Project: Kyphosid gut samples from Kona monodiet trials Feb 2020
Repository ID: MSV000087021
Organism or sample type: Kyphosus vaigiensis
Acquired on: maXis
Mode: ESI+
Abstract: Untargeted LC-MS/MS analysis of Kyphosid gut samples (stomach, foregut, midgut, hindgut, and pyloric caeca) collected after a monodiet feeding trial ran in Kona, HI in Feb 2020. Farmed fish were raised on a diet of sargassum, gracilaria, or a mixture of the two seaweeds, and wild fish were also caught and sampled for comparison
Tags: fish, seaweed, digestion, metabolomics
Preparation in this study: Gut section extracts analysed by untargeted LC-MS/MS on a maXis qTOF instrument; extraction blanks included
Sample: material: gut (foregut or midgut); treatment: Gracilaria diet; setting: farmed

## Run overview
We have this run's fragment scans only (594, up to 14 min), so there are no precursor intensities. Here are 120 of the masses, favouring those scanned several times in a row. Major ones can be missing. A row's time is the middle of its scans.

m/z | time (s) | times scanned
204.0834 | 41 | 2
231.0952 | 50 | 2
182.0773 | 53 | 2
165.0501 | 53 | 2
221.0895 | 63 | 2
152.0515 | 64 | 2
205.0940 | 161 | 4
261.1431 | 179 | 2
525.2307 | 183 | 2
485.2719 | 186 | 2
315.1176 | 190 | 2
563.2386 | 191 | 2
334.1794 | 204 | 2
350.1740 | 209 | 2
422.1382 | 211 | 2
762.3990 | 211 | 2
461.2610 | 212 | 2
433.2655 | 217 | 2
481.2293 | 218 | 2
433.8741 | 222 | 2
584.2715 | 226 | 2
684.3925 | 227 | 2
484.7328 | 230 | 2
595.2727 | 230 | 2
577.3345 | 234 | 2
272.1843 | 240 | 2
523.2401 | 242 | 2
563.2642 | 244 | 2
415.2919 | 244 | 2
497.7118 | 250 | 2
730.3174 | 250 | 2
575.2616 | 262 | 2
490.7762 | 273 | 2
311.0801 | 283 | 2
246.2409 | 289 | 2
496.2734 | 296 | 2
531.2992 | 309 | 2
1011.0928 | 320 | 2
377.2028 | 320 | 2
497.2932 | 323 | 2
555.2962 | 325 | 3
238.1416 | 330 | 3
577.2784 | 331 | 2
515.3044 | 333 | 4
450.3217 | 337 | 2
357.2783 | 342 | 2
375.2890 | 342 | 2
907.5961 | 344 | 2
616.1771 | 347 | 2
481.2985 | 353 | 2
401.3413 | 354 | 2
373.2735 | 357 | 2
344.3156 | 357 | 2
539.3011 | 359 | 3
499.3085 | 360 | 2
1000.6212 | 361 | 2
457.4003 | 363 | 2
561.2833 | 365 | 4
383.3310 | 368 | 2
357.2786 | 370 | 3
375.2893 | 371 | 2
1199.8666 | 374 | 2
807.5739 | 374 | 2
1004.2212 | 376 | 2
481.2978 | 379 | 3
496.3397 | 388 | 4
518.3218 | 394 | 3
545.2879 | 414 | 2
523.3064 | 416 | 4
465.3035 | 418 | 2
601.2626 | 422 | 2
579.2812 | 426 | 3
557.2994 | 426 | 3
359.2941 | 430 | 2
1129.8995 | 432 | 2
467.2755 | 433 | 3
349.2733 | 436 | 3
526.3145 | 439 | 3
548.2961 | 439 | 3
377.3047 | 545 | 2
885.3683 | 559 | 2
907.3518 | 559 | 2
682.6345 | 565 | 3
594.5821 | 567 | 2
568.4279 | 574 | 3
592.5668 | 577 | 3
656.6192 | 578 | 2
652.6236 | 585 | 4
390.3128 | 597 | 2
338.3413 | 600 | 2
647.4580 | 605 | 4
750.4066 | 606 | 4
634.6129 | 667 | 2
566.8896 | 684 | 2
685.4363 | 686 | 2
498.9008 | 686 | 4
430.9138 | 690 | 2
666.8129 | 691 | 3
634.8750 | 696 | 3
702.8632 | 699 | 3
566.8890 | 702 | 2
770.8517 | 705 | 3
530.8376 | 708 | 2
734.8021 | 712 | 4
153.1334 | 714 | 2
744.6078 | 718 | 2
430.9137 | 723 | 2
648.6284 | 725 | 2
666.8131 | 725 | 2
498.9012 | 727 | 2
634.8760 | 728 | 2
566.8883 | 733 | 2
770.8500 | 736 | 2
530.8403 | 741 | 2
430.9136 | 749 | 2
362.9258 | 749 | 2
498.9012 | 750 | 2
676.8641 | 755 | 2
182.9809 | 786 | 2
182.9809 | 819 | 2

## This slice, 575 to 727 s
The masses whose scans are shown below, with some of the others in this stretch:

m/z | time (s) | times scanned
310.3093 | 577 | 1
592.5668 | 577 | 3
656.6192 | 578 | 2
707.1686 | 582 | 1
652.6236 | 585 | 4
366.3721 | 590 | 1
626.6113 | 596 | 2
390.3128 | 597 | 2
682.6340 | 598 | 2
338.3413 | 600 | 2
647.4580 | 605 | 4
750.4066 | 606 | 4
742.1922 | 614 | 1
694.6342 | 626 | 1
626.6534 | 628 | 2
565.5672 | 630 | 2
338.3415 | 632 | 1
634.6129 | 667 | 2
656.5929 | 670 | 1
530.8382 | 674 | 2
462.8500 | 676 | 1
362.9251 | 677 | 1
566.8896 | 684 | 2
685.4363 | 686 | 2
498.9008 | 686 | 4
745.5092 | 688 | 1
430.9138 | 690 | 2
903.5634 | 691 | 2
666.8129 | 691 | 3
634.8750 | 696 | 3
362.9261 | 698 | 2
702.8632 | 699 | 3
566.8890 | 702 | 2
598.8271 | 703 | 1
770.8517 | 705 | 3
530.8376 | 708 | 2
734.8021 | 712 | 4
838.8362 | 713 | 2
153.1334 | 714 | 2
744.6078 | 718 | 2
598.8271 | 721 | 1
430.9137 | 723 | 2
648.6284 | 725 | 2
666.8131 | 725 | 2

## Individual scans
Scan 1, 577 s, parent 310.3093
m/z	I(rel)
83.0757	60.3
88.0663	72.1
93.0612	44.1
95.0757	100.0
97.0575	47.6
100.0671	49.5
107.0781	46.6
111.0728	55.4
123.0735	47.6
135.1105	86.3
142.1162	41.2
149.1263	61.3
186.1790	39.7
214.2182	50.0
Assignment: Tentative composition C20H40NO+. A better scan would help confirm this. Some main peaks are unassigned, so the spectrum may be mixed.

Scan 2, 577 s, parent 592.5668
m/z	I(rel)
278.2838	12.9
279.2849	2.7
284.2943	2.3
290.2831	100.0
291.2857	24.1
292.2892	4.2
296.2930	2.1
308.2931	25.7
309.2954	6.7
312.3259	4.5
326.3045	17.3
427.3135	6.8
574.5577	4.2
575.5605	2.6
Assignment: Formula candidates: C38H74NO3+, score 0.94. The first would be C38H73NO3 as [M+H]+. Under C38H74NO3+: fragment formulas: 574.5577 C38H72NO2+, 326.3045 C20H40NO2+, 312.3259 C20H42NO+, 290.2831 C20H36N+, 278.2838 C19H36N+.

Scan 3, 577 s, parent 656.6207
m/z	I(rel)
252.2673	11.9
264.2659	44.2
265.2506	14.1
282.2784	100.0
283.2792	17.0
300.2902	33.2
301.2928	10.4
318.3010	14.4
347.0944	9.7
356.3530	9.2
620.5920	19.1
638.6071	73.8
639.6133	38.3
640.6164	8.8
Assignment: Ion C40H82NO5+, likely [M+H]+ of C40H81NO5; structure open. Likely class: Sphingolipids.
Annotated peaks: m/z 638.6071 C40H80NO4+ (H2O lost) | m/z 356.3530 C22H46NO2+ | m/z 318.3010 C18H40NO3+ | m/z 300.2902 C18H38NO2+ | m/z 282.2784 C18H36NO+

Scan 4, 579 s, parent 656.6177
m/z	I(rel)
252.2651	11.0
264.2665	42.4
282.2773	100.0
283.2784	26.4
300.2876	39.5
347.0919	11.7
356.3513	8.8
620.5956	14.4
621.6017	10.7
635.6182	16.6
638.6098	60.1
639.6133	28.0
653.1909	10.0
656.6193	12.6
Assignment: Ion formula C40H82NO5+; adduct and structure open. A better scan would help confirm this.

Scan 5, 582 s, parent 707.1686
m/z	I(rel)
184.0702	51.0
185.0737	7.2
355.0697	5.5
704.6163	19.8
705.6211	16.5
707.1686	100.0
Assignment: Reads as siloxane background ion. A better scan would help confirm this.

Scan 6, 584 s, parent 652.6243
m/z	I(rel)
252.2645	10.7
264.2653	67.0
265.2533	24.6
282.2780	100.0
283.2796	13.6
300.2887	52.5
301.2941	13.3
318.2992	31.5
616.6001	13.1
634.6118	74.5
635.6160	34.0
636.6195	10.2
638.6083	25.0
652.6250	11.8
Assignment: Ion C41H82NO4+, likely [M+H]+ of C41H81NO4; structure open. Likely class: Organooxygen compounds.
Annotated peaks: m/z 652.6250 C41H82NO4+ (precursor) | m/z 638.6083 C40H80NO4+ (CH2 lost) | m/z 634.6118 C41H80NO3+ (H2O lost) | m/z 616.6001 C41H78NO2+ (2 H2O lost) | m/z 318.2992 C18H40NO3+ | m/z 300.2887 C18H38NO2+ | m/z 282.2780 C18H36NO+ | m/z 265.2533 C18H33O+

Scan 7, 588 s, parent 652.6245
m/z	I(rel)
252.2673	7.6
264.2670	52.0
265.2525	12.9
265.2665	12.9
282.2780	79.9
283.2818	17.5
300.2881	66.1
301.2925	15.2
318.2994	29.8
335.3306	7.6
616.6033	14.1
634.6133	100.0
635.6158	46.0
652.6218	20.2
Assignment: Neutral losses: H2O to 634.6133, 2 H2O to 616.6033.

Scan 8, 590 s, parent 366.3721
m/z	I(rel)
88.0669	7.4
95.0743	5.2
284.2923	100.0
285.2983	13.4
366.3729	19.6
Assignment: Tentative composition C24H48NO+.

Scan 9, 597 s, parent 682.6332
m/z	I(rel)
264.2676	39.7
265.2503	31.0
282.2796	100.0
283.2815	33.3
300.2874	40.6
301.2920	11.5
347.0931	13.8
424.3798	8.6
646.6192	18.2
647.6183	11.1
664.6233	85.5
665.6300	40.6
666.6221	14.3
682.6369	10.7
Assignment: Tentatively the lipid Cer 42:1;O4 (C42H83NO5, [M+H]+).
Annotated peaks: m/z 682.6369 C42H84NO5+ (precursor) | m/z 664.6233 C42H82NO4+ (H2O lost) | m/z 424.3798 C26H50NO3+ | m/z 282.2796 C18H36NO+ | m/z 264.2676 C18H34N+

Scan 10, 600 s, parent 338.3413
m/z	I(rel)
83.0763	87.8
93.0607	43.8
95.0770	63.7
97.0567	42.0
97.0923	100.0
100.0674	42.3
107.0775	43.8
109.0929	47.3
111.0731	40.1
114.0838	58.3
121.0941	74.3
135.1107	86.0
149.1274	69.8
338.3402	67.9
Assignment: Ion formula C22H44NO+; adduct and structure open. A better scan would help confirm this. Some main peaks are unassigned, so the spectrum may be mixed.

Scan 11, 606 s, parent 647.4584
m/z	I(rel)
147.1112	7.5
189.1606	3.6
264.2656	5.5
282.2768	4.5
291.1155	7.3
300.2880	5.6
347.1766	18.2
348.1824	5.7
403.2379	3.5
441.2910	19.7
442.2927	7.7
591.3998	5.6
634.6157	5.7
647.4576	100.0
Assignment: Ion C42H64O3P+, likely [M+H]+ of C42H63O3P; structure open.

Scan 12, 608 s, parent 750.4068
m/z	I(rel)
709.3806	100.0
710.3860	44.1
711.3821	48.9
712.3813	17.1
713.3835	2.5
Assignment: Formula candidates: C39H60NO13+, score 0.30.

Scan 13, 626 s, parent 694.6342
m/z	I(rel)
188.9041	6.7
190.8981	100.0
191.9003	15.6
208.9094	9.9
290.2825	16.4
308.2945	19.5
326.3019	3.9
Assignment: Reads as inorganic or metal-containing ion.

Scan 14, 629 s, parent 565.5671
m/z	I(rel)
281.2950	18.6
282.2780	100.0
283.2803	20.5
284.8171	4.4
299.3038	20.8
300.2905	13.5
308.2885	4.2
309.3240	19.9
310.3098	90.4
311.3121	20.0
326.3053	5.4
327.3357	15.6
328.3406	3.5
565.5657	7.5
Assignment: [M+H]+ of C36H72N2O2; probably N-[2-(hexadecanoylamino)ethyl]octadecanamide, CCCCCCCCCCCCCCCCCC(=O)NCCNC(=O)CCCCCCCCCCCCCCC or a near isomer. Likely class: Fatty Acyls.
Annotated peaks: m/z 565.5657 C36H73N2O2+ (precursor) | m/z 327.3357 C20H43N2O+ | m/z 326.3053 C20H40NO2+ | m/z 310.3098 C20H40NO+ | m/z 300.2905 C18H38NO2+ | m/z 282.2780 C18H36NO+ | m/z 281.2950 C18H37N2+

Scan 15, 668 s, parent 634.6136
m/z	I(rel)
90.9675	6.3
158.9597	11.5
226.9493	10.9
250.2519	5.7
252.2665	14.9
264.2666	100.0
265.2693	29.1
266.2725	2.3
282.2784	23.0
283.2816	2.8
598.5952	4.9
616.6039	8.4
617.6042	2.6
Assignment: Fragments are those of a ceramide. Mass fits Cer 18:1;O2/23:1, C41H79NO3, as [M+H]+.
Annotated peaks: m/z 616.6039 C41H78NO2+ (H2O lost) | m/z 598.5952 C41H76NO+ (2 H2O lost) | m/z 282.2784 C18H36NO+ | m/z 250.2519 C17H32N+

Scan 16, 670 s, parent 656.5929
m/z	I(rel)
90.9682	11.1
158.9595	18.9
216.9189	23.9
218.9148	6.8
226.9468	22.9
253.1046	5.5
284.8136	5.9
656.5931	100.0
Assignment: Appears at about the same time as scan 15, and together they fit one molecule, C41H79NO3, as [M+H]+ there and [M+Na]+ here. Going by this scan only: Reads as inorganic or metal-containing ion.

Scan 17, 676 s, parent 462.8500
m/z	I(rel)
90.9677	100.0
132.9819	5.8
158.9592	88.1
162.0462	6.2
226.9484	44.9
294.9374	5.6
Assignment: Reads as inorganic or metal-containing ion.

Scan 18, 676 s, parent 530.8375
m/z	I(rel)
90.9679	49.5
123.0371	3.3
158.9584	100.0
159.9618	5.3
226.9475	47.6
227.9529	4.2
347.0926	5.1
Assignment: Reads as inorganic or metal-containing ion.

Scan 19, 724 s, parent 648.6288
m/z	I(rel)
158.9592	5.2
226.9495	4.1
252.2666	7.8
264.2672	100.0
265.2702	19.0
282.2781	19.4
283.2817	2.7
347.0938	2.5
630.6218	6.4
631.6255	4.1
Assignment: Level 3: Cer 18:1;O2/24:1 | C42H81NO3 | [M+H]+.
Annotated peaks: m/z 630.6218 C42H80NO2+ (H2O lost) | m/z 282.2781 C18H36NO+

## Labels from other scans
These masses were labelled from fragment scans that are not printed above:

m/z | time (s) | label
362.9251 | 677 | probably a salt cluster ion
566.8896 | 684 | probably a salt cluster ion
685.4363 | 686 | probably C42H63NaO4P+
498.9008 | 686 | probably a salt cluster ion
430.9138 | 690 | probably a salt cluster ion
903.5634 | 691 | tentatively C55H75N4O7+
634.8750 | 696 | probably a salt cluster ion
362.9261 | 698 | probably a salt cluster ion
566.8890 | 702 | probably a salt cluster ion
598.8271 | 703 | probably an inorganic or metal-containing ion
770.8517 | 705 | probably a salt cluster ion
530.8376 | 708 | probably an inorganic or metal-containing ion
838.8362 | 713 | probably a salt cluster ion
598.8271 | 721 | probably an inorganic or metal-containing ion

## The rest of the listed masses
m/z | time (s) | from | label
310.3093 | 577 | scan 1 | tentatively C20H40NO+ (the spectrum may be mixed)
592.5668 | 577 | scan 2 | no label
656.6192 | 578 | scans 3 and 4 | probably C40H81NO5 [M+H]+
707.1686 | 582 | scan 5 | probably a siloxane background ion
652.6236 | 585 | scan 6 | probably C41H81NO4 [M+H]+
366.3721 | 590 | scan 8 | tentatively C24H48NO+
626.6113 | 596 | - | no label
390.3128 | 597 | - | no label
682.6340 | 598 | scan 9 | tentatively Cer 42:1;O4, C42H83NO5 [M+H]+
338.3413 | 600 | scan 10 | probably C22H44NO+ (the spectrum may be mixed)
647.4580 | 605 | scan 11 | probably C42H63O3P [M+H]+
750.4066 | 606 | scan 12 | no label
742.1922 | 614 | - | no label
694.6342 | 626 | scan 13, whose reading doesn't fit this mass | no label
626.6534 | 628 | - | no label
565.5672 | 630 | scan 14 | likely N-[2-(hexadecanoylamino)ethyl]octadecanamide or an isomer, C36H72N2O2 [M+H]+, usually a lab contaminant
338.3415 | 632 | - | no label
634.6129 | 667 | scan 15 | Cer 18:1;O2/23:1, C41H79NO3 [M+H]+
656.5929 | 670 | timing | probably [M+Na]+ of the molecule that gives 634.6129 (Cer 18:1;O2/23:1)
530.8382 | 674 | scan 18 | probably an inorganic or metal-containing ion
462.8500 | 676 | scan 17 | probably an inorganic or metal-containing ion
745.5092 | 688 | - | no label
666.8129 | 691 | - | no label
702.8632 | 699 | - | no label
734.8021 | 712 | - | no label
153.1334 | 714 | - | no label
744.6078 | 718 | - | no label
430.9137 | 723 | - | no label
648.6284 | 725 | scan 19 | Cer 18:1;O2/24:1, C42H81NO3 [M+H]+
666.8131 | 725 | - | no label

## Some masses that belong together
- At 667 s, 2 masses probably come from one molecule, Cer 18:1;O2/23:1 (C41H79NO3): 634.6129 [M+H]+ and 656.5929 [M+Na]+.